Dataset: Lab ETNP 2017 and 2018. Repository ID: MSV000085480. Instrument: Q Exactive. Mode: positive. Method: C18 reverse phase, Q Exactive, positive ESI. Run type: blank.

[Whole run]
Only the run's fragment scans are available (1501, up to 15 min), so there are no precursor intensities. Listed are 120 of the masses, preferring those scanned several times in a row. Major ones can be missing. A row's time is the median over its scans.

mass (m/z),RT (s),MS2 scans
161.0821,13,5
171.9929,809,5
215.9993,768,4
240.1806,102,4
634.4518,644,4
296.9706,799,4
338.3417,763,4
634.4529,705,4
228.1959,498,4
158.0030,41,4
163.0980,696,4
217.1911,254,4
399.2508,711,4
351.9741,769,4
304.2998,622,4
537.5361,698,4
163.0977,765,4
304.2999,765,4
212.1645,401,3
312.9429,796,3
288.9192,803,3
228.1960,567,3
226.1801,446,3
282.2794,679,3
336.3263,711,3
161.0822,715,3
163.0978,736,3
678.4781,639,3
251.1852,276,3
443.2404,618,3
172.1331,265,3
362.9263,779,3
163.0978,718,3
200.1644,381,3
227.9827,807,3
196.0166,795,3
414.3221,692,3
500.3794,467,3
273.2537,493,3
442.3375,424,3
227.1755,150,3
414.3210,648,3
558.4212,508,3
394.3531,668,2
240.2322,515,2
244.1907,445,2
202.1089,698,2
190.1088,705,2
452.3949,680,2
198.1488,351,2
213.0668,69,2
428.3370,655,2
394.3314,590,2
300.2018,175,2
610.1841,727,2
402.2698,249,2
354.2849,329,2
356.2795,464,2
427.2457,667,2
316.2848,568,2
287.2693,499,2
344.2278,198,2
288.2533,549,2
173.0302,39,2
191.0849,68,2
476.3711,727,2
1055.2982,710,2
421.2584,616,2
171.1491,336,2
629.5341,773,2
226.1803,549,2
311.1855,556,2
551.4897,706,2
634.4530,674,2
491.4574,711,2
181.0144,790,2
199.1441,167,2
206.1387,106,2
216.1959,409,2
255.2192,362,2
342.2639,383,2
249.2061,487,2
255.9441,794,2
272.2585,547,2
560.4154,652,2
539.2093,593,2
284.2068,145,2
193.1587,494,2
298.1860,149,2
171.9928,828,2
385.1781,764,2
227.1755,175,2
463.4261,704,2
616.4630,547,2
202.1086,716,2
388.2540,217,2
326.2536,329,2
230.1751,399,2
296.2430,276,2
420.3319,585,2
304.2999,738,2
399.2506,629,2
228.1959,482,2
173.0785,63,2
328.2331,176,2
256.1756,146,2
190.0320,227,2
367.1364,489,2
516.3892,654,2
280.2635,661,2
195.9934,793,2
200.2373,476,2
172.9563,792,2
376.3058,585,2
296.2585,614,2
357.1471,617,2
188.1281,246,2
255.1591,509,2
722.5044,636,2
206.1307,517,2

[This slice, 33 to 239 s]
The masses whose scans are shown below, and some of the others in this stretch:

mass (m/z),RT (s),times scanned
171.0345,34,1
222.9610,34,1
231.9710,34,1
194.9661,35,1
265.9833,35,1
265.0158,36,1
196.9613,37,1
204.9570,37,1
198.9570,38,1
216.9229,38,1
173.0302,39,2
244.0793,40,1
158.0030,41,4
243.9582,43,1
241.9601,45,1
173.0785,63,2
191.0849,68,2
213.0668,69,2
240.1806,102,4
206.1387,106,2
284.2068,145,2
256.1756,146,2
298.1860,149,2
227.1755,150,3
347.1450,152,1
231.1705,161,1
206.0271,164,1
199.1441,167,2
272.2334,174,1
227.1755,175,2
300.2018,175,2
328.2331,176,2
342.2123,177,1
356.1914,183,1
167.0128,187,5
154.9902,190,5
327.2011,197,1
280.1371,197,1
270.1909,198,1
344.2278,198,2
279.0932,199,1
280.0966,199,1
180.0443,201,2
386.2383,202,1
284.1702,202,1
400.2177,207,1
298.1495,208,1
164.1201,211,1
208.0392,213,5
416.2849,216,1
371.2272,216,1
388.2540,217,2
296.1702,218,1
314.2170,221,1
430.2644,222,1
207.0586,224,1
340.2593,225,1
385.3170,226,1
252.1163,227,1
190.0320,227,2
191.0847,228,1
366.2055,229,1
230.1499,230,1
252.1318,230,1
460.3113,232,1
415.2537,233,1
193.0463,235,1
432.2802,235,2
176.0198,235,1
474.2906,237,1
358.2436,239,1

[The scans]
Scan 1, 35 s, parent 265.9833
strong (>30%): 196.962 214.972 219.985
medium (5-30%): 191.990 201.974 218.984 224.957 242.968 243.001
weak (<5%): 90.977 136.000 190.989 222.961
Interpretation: Likely inorganic or metal-containing ion. (p = 0.65)

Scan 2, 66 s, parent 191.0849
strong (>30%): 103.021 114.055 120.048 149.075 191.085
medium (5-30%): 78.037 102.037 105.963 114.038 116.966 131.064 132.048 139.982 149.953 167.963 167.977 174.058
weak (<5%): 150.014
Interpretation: Likely formula C7H14N2O2S ([M+H]+, ion C7H15N2O2S+). (p = 0.88).
Ranked candidates for C7H14N2O2S [M+H]+:
  0.25 S-[2-(3-aminopropanoylamino)ethyl] ethanethioate, CC(=O)SCCNC(=O)CCN
  0.04 CC(=O)NCCC(=O)SCCN (in silico)
  0.71 other
Fragment ions:
  78.037 C2H8NS+ (C5H7NO2 lost)
  102.037 C4H8NS+ (C3H7NO2 lost)
  103.021 C4H7OS+ (C3H8N2O lost)
  114.038 C5H8NS+ (C2H7NO2 lost)
  114.055 C5H8NO2+ (C2H7NS lost)
  120.048 C4H10NOS+ (C3H5NO lost)
  131.064 C5H11N2S+ (C2H4O2 lost)
  132.048 C5H10NOS+ (C2H5NO lost)
  149.075 C5H13N2OS+ (C2H2O lost)
  174.058 C7H12NO2S+ (NH3 lost)
  191.085 precursor

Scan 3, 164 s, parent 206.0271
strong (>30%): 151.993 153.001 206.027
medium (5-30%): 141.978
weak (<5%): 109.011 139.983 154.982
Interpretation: Precursor ion composition C10H8NO2S+; no structure assigned.
Fragment ions:
  151.993 C7H4O2S+•
  153.001 C7H5O2S+ (C3H3N lost)
  206.027 precursor

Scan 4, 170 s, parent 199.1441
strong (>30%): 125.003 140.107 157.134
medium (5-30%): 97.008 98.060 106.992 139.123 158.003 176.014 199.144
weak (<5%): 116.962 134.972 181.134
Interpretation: Composition C10H19N2O2+; not identified further. This ion alone may not settle the call. (p = 0.98).
Fragment ions:
  98.060 C5H8NO+ (C5H11NO lost)
  139.123 C8H15N2+ (C2H4O2 lost)
  140.107 C8H14NO+ (C2H5NO lost)
  157.134 C8H17N2O+ (C2H2O lost)
  199.144 precursor

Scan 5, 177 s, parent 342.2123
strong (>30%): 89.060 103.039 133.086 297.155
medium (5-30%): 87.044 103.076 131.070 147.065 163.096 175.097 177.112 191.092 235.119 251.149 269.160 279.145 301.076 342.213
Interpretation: [M+NH4]+ of C14H28O8; a weak lead is CCOC(=O)COCCOCCOCCOCCOCCO or something close to it. (p = 0.51).
Ranked candidates for C14H28O8 [M+NH4]+:
  0.42 CCOC(=O)COCCOCCOCCOCCOCCO
  0.58 other
Fragment ions:
  87.044 C4H7O2+
  89.060 C4H9O2+
  103.039 C4H7O3+
  103.076 C5H11O2+
  131.070 C6H11O3+
  133.086 C6H13O3+
  147.065 C6H11O4+
  163.096 C7H15O4+ (C7H17NO4 lost)
  175.097 C8H15O4+
  177.112 C8H17O4+ (C6H15NO4 lost)
  251.149 C11H23O6+ (C3H9NO2 lost)
  269.160 C11H25O7+ (C3H7NO lost)
  297.155 C12H25O8+ (C2H7N lost)
  342.213 precursor

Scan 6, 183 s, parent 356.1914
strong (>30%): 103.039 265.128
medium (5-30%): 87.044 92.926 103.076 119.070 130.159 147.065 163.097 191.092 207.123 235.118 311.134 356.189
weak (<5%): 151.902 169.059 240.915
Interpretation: Composition C14H30NO9+; not identified further. (p = 0.95).
Fragment ions:
  87.044 C4H7O2+
  103.039 C4H7O3+
  103.076 C5H11O2+
  119.070 C5H11O3+
  147.065 C6H11O4+
  163.097 C7H15O4+ (C7H15NO5 lost)
  191.092 C8H15O5+ (C6H15NO4 lost)
  207.123 C9H19O5+ (C5H11NO4 lost)
  235.118 C10H19O6+ (C4H11NO3 lost)
  265.128 C11H21O7+ (C3H9NO2 lost)
  311.134 C12H23O9+ (C2H7N lost)
  356.189 precursor

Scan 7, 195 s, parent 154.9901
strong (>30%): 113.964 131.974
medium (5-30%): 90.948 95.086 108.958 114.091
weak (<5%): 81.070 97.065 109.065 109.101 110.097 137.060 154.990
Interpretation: Reads as iron adduct ion (FeC4H7N2O+). (p = 0.92)

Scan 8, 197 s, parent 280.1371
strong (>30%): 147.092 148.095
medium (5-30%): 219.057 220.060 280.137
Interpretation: Ion formula probably C14H19N2O4+. What was isolated is the M+1 isotope of that ion.

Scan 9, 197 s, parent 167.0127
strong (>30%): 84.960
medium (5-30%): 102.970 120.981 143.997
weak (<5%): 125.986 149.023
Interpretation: Likely inorganic or metal-containing ion. (p = 0.80)

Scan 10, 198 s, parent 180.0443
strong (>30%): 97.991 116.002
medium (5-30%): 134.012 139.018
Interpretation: Reads as calcium adduct ion (CaC6H10N3O+). (p = 0.90)

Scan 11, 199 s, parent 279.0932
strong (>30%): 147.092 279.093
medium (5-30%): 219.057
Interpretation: Ion formula probably C18H16OP+. A better scan would help confirm this. Some main peaks are unassigned, so the spectrum may be mixed.

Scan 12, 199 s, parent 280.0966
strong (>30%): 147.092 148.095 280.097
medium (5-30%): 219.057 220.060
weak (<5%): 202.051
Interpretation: Ion formula probably C18H16OP+. What was isolated is the M+1 isotope of that ion.

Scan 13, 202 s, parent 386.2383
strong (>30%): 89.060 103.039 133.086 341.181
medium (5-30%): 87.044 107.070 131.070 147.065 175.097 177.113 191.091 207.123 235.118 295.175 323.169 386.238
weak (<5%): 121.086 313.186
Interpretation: Likely formula C16H32O9 ([M+NH4]+, ion C16H36NO9+). (p = 0.97).
Ranked candidates for C16H32O9 [M+NH4]+:
  0.14 CCOC(=O)COCCOCCOCCOCCOCCOCCO
  0.86 other
Fragment ions:
  87.044 C4H7O2+
  89.060 C4H9O2+
  103.039 C4H7O3+
  107.070 C4H11O3+
  131.070 C6H11O3+
  133.086 C6H13O3+
  147.065 C6H11O4+
  175.097 C8H15O4+
  177.113 C8H17O4+
  191.091 C8H15O5+
  207.123 C9H19O5+ (C7H17NO4 lost)
  295.175 C13H27O7+ (C3H9NO2 lost)
  313.186 C13H29O8+ (C3H7NO lost)
  323.169 C14H27O8+
  341.181 C14H29O9+ (C2H7N lost)
  386.238 precursor

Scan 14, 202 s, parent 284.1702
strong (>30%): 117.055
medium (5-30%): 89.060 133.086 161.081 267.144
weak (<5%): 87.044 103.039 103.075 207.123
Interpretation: [M+NH4]+ of C11H22O7; best candidate, uncertain: COC(=O)COCCOCCOCCOCCO. (p = 0.69). Class: Carboxylic acids and derivatives.
Ranked candidates for C11H22O7 [M+NH4]+:
  0.69 COC(=O)COCCOCCOCCOCCO
  0.31 other
Fragment ions:
  89.060 C4H9O2+ (C7H17NO5 lost)
  117.055 C5H9O3+
  133.086 C6H13O3+ (C5H13NO4 lost)
  267.144 C11H23O7+ (NH3 lost)

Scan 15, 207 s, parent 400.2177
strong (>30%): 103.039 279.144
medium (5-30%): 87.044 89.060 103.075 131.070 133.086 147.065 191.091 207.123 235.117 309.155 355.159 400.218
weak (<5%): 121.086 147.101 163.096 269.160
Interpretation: Likely formula C16H30O10 ([M+NH4]+, ion C16H34NO10+). (p = 0.92).
Ranked candidates for C16H30O10 [M+NH4]+:
  0.14 COC(=O)CCOCCOCCOCCOCCOCCOCC(=O)O
  0.11 CCOC(=O)COCCOCCOCCOCCOCCOCC(=O)O (in silico)
  0.75 other
Fragment ions:
  87.044 C4H7O2+
  89.060 C4H9O2+
  103.039 C4H7O3+
  103.075 C5H11O2+
  131.070 C6H11O3+
  133.086 C6H13O3+
  147.065 C6H11O4+
  163.096 C7H15O4+
  191.091 C8H15O5+
  207.123 C9H19O5+ (C7H15NO5 lost)
  235.117 C10H19O6+ (C6H15NO4 lost)
  279.144 C12H23O7+ (C4H11NO3 lost)
  309.155 C13H25O8+ (C3H9NO2 lost)
  355.159 C14H27O10+ (C2H7N lost)
  400.218 precursor

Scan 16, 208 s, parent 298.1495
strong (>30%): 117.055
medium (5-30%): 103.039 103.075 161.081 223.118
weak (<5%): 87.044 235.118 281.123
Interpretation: [M+NH4]+ of C11H20O8; best candidate, uncertain: COC(=O)COCCOCCOCCOCC(=O)O. (p = 0.57).
Ranked candidates for C11H20O8 [M+NH4]+:
  0.57 COC(=O)COCCOCCOCCOCC(=O)O
  0.43 other
Fragment ions:
  103.039 C4H7O3+ (C7H17NO5 lost)
  103.075 C5H11O2+ (C6H13NO6 lost)
  117.055 C5H9O3+ (C6H15NO5 lost)
  161.081 C7H13O4+ (C4H11NO4 lost)
  223.118 C9H19O6+ (C2H5NO2 lost)
  281.123 C11H21O8+ (NH3 lost)

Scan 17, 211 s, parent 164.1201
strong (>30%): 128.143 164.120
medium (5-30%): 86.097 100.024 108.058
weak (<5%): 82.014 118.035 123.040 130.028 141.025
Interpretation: Likely formula C8H18ClN ([M+H]+, ion C8H19ClN+). (p = 0.96). Class: Organonitrogen compounds.
Ranked candidates for C8H18ClN [M+H]+:
  0.13 N-butyl-3-chlorobutan-1-amine, CCCCNCCC(C)Cl
  0.04 N-butyl-2-chlorobutan-1-amine, CCCCNCC(Cl)CC
  0.83 other
Fragment ions:
  86.097 C5H12N+ (C3H7Cl lost)
  108.058 C4H11ClN+ (C4H8 lost)
  128.143 C8H18N+ (HCl lost)
  164.120 precursor

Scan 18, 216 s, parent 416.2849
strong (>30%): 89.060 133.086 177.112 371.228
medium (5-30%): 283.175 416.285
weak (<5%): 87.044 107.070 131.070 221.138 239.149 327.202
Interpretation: Likely formula C18H38O9 ([M+NH4]+, ion C18H42NO9+). (p = 0.84).
Ranked candidates for C18H38O9 [M+NH4]+:
  0.41 3,6,9,12,15,18,21,24-octaoxahexacosan-1-ol, CCOCCOCCOCCOCCOCCOCCOCCOCCO
  0.59 other
Fragment ions:
  87.044 C4H7O2+
  89.060 C4H9O2+
  133.086 C6H13O3+
  177.112 C8H17O4+
  221.138 C10H21O5+
  283.175 C12H27O7+ (C6H15NO2 lost)
  327.202 C14H31O8+ (C4H11NO lost)
  371.228 C16H35O9+ (C2H7N lost)
  416.285 precursor

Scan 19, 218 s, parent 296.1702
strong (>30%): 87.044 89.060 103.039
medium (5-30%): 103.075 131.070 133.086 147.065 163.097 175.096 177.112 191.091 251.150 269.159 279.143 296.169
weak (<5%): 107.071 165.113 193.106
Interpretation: [M+NH4]+ of C12H22O7; best candidate, uncertain: 1,4,7,10,13,16-hexaoxacyclooctadecan-2-one, O=C1COCCOCCOCCOCCOCCO1. (p = 0.66).
Ranked candidates for C12H22O7 [M+NH4]+:
  0.66 1,4,7,10,13,16-hexaoxacyclooctadecan-2-one, O=C1COCCOCCOCCOCCOCCO1
  0.34 other
Fragment ions:
  87.044 C4H7O2+
  89.060 C4H9O2+
  103.039 C4H7O3+ (C8H19NO4 lost)
  103.075 C5H11O2+ (C7H15NO5 lost)
  131.070 C6H11O3+ (C6H15NO4 lost)
  133.086 C6H13O3+ (C6H13NO4 lost)
  147.065 C6H11O4+ (C6H15NO3 lost)
  163.097 C7H15O4+ (C5H11NO3 lost)
  165.113 C7H17O4+ (C5H9NO3 lost)
  175.096 C8H15O4+ (C4H11NO3 lost)
  177.112 C8H17O4+ (C4H9NO3 lost)
  191.091 C8H15O5+ (C4H11NO2 lost)
  269.159 C11H25O7+ (HCN lost)
  279.143 C12H23O7+ (NH3 lost)
  296.169 precursor

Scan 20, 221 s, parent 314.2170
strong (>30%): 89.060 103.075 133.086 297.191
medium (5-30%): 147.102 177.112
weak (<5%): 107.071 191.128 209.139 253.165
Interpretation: [M+NH4]+ of C13H28O7, probably hexaethylene glycol monomethyl ether, COCCOCCOCCOCCOCCOCCO. (p = 0.80). Class: Organooxygen compounds.
Ranked candidates for C13H28O7 [M+NH4]+:
  0.80 hexaethylene glycol monomethyl ether, COCCOCCOCCOCCOCCOCCO
  0.20 other
Fragment ions:
  89.060 C4H9O2+
  103.075 C5H11O2+ (*CCOCCOC)
  133.086 C6H13O3+
  147.102 C7H15O3+ (*CCOCCOCCOC)
  297.191 C13H29O7+ (NH3 lost)

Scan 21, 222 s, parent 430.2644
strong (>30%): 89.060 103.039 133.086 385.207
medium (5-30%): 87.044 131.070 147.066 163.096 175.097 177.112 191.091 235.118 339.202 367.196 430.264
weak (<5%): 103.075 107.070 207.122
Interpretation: [M+NH4]+ of C18H36O10; best candidate, uncertain: CCOC(=O)COCCOCCOCCOCCOCCOCCOCCO. (p = 0.68).
Ranked candidates for C18H36O10 [M+NH4]+:
  0.68 CCOC(=O)COCCOCCOCCOCCOCCOCCOCCO
  0.05 COC(=O)CCOCCOCCOCCOCCOCCOCCOCCO
  0.27 other
Fragment ions:
  87.044 C4H7O2+
  89.060 C4H9O2+
  103.039 C4H7O3+
  103.075 C5H11O2+
  107.070 C4H11O3+
  131.070 C6H11O3+
  133.086 C6H13O3+
  147.066 C6H11O4+
  163.096 C7H15O4+
  175.097 C8H15O4+
  177.112 C8H17O4+
  191.091 C8H15O5+
  207.122 C9H19O5+
  235.118 C10H19O6+
  339.202 C15H31O8+ (C3H9NO2 lost)
  367.196 C16H31O9+
  385.207 C16H33O10+ (C2H7N lost)
  430.264 precursor

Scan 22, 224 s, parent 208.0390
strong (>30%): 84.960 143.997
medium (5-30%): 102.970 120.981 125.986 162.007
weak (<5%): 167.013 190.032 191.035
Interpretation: Reads as calcium adduct ion (CaC7H10N3O2+). (p = 0.80)

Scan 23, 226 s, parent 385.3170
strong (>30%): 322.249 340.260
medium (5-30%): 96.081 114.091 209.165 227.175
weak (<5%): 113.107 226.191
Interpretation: Neutral losses: C2H7N to 340.260. Ranked ion formulas (unconfirmed): C20H41N4O3+, score 0.81. Top candidate: [M+H]+ of C20H40N4O3. Under C20H41N4O3+: fragments: 340.260 C18H34N3O3+, 322.249 C18H32N3O2+, 227.175 C12H23N2O2+, 209.165 C12H21N2O+, 114.091 C6H12NO+, 96.081 C6H10N+.

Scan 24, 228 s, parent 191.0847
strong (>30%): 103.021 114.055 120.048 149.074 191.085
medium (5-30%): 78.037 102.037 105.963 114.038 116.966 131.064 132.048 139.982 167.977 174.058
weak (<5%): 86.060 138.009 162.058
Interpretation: Composition C7H15N2O2S+; not identified further. (p = 1.00).
Fragment ions:
  78.037 C2H8NS+ (C5H7NO2 lost)
  102.037 C4H8NS+ (C3H7NO2 lost)
  103.021 C4H7OS+ (C3H8N2O lost)
  114.038 C5H8NS+ (C2H7NO2 lost)
  114.055 C5H8NO2+ (C2H7NS lost)
  120.048 C4H10NOS+ (C3H5NO lost)
  131.064 C5H11N2S+ (C2H4O2 lost)
  132.048 C5H10NOS+ (C2H5NO lost)
  149.074 C5H13N2OS+ (C2H2O lost)
  174.058 C7H12NO2S+ (NH3 lost)
  191.085 precursor

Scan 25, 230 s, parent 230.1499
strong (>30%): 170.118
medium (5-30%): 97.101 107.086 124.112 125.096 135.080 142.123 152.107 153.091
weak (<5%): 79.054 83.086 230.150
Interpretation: Likely formula C10H19N3O3 ([M+H]+, ion C10H20N3O3+). (p = 0.72).
Ranked candidates for C10H19N3O3 [M+H]+:
  0.19 NC(=O)CCCCCCCC(=O)NC(N)=O (in silico)
  0.81 other
Fragment ions:
  97.101 C7H13+ (C3H7N3O3 lost)
  107.086 C8H11+ (C2H9N3O3 lost)
  124.112 C8H14N+ (C2H6N2O3 lost)
  125.096 C8H13O+ (C2H7N3O2 lost)
  135.080 C9H11O+
  142.123 C8H16NO+ (C2H4N2O2 lost)
  152.107 C9H14NO+ (CH6N2O2 lost)
  153.091 C9H13O2+ (CH7N3O lost)
  170.118 C9H16NO2+ (CH4N2O lost)
  230.150 precursor

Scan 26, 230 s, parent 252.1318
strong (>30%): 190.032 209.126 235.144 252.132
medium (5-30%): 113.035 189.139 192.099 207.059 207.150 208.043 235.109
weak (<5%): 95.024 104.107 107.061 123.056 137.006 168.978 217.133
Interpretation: Elutes with scan 25, and together they fit one molecule, C10H19N3O3, as [M+H]+ there and [M+Na]+ here. The ion is then C10H19N3NaO3+.

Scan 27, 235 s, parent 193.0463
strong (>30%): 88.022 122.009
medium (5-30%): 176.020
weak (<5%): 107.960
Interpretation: [M+H]+ of C6H12N2OS2; best candidate, uncertain: (3-amino-3-oxopropyl) N,N-dimethylcarbamodithioate, CN(C)C(=S)SCCC(N)=O. (p = 0.59).
Ranked candidates for C6H12N2OS2 [M+H]+:
  0.59 (3-amino-3-oxopropyl) N,N-dimethylcarbamodithioate, CN(C)C(=S)SCCC(N)=O
  0.41 other
Fragment ions:
  88.022 C3H6NS+ (C3H7NOS lost)
  122.009 C3H8NS2+ (C3H5NO lost)
  176.020 C6H10NOS2+ (NH3 lost)

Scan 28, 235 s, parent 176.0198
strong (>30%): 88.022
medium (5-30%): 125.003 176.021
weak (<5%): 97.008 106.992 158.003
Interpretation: Elutes with scan 27, and together they fit one molecule, C6H12N2OS2, as [M+H]+ there and [M+H-NH3]+ here. The ion is then C6H10NOS2+.
Ranked candidates for C6H11NO2S2 [M+H-H2O]+:
  0.30 3-(dimethylcarbamothioylsulfanyl)propanoic acid, CN(C)C(=S)SCCC(=O)O
  0.70 other
Fragment ions:
  88.022 C3H6NS+ (C3H4OS lost)
  176.021 precursor

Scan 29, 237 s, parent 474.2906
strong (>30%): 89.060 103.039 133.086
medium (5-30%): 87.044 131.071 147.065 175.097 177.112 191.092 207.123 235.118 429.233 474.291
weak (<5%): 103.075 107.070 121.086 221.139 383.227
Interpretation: Likely formula C20H40O11 ([M+NH4]+, ion C20H44NO11+). (p = 0.98).
Ranked candidates for C20H40O11 [M+NH4]+:
  0.19 CCOC(=O)COCCOCCOCCOCCOCCOCCOCCOCCO (in silico)
  0.81 other
Fragment ions:
  87.044 C4H7O2+
  89.060 C4H9O2+
  103.039 C4H7O3+
  121.086 C5H13O3+
  131.071 C6H11O3+
  133.086 C6H13O3+
  147.065 C6H11O4+
  175.097 C8H15O4+
  177.112 C8H17O4+
  191.092 C8H15O5+
  207.123 C9H19O5+
  235.118 C10H19O6+
  429.233 C18H37O11+ (C2H7N lost)
  474.291 precursor

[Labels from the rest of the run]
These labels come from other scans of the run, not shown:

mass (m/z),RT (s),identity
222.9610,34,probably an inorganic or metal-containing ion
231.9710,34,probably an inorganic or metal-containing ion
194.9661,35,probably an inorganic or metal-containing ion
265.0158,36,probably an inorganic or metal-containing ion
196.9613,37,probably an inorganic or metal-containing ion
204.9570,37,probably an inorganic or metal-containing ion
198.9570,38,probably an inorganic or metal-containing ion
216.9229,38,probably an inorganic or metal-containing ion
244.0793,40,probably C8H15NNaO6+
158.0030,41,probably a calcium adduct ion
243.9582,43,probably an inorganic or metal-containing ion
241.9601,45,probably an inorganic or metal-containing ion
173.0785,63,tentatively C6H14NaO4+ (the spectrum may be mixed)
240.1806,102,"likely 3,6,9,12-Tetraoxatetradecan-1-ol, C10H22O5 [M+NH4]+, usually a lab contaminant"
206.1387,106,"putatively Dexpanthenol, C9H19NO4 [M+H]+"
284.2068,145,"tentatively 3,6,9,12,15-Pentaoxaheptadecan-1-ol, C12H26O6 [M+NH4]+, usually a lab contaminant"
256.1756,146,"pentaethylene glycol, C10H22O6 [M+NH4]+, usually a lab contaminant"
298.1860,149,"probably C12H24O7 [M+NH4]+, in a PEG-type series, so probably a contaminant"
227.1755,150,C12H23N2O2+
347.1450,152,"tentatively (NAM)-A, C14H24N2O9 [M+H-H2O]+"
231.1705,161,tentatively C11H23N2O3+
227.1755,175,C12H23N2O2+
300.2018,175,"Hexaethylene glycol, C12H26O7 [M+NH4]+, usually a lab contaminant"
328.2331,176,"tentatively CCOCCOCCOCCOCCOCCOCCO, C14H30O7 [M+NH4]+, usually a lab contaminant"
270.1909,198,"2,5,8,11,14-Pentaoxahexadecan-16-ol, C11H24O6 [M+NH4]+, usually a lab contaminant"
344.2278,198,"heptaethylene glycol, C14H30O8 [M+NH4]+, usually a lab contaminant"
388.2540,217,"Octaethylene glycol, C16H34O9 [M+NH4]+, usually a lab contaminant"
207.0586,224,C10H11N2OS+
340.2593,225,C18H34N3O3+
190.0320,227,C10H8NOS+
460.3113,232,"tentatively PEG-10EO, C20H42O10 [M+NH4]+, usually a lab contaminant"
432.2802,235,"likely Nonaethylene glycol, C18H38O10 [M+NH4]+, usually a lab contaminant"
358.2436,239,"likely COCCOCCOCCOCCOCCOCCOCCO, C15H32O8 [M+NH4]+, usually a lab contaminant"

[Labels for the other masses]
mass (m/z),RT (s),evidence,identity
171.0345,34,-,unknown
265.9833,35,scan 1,probably an inorganic or metal-containing ion
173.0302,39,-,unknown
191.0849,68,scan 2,probably C7H14N2O2S [M+H]+
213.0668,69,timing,probably [M+Na]+ of the molecule that gives 191.0849 (C7H14N2O2S)
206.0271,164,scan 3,C10H8NO2S+
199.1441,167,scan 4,probably C10H19N2O2+
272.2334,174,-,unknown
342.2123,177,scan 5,"tentatively CCOC(=O)COCCOCCOCCOCCOCCO or an isomer, C14H28O8 [M+NH4]+, usually a lab contaminant"
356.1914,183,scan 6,C14H30NO9+
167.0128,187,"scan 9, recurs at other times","probably an inorganic or metal-containing ion (perhaps background, or a peak's tail)"
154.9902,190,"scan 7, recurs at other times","probably an iron adduct ion (perhaps background, or a peak's tail)"
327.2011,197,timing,"probably [M+H]+ of the molecule that gives 344.2278 (heptaethylene glycol), usually a lab contaminant"
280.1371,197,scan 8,perhaps an isotope peak of C14H19N2O4+
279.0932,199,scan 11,tentatively C18H16OP+ (the spectrum may be mixed)
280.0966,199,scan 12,perhaps an isotope peak of C18H16OP+
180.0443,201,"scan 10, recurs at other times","probably a calcium adduct ion (perhaps background, or a peak's tail)"
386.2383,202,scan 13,"probably C16H32O9 [M+NH4]+, in a PEG-type series, so probably a contaminant"
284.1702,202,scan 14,"tentatively COC(=O)COCCOCCOCCOCCO, C11H22O7 [M+NH4]+, usually a lab contaminant"
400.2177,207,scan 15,probably C16H30O10 [M+NH4]+
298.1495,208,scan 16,"tentatively COC(=O)COCCOCCOCCOCC(=O)O, C11H20O8 [M+NH4]+, usually a lab contaminant"
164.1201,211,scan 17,probably C8H18ClN [M+H]+
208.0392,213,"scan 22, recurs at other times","probably a calcium adduct ion (perhaps background, or a peak's tail)"
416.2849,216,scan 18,"probably C18H38O9 [M+NH4]+, in a PEG-type series, so probably a contaminant"
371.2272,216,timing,"probably [M+H]+ of the molecule that gives 388.2540 (Octaethylene glycol), usually a lab contaminant"
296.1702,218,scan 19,"tentatively 1,4,7,10,13,16-hexaoxacyclooctadecan-2-one, C12H22O7 [M+NH4]+, usually a lab contaminant"
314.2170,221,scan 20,"likely hexaethylene glycol monomethyl ether, C13H28O7 [M+NH4]+, usually a lab contaminant"
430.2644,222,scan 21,"tentatively CCOC(=O)COCCOCCOCCOCCOCCOCCOCCO, C18H36O10 [M+NH4]+, usually a lab contaminant"
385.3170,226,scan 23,unknown
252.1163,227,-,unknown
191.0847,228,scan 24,C7H15N2O2S+
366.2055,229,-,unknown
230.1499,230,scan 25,probably C10H19N3O3 [M+H]+
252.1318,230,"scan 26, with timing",probably [M+Na]+ of the molecule that gives 230.1499 (C10H19N3O3)
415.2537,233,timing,"probably [M+H]+ of the molecule that gives 432.2802 (likely Nonaethylene glycol), usually a lab contaminant"
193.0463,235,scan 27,"tentatively (3-amino-3-oxopropyl) N,N-dimethylcarbamodithioate, C6H12N2OS2 [M+H]+, usually a lab contaminant"
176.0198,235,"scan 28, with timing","probably [M+H-NH3]+ of the molecule that gives 193.0463 (C6H12N2OS2), usually a lab contaminant"
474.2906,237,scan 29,"probably C20H40O11 [M+NH4]+, in a PEG-type series, so probably a contaminant"

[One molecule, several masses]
- At 68 s, 2 masses probably come from one molecule, C7H14N2O2S: 191.0849 [M+H]+ and 213.0668 [M+Na]+.
- At 198 s, 2 masses probably come from one molecule, heptaethylene glycol (C14H30O8), usually a lab contaminant: 344.2278 [M+NH4]+ and 327.2011 [M+H]+.
- At 217 s, 2 masses probably come from one molecule, Octaethylene glycol (C16H34O9), usually a lab contaminant: 388.2540 [M+NH4]+ and 371.2272 [M+H]+.
- At 230 s, 2 masses probably come from one molecule, C10H19N3O3: 230.1499 [M+H]+ and 252.1318 [M+Na]+.
- At 235 s, 2 masses probably come from one molecule, tentatively (3-amino-3-oxopropyl) N,N-dimethylcarbamodithioate (C6H12N2OS2), usually a lab contaminant: 193.0463 [M+H]+ and 176.0198 [M+H-NH3]+.
- At 235 s, 2 masses probably come from one molecule, likely Nonaethylene glycol (C18H38O10), usually a lab contaminant: 432.2802 [M+NH4]+ and 415.2537 [M+H]+.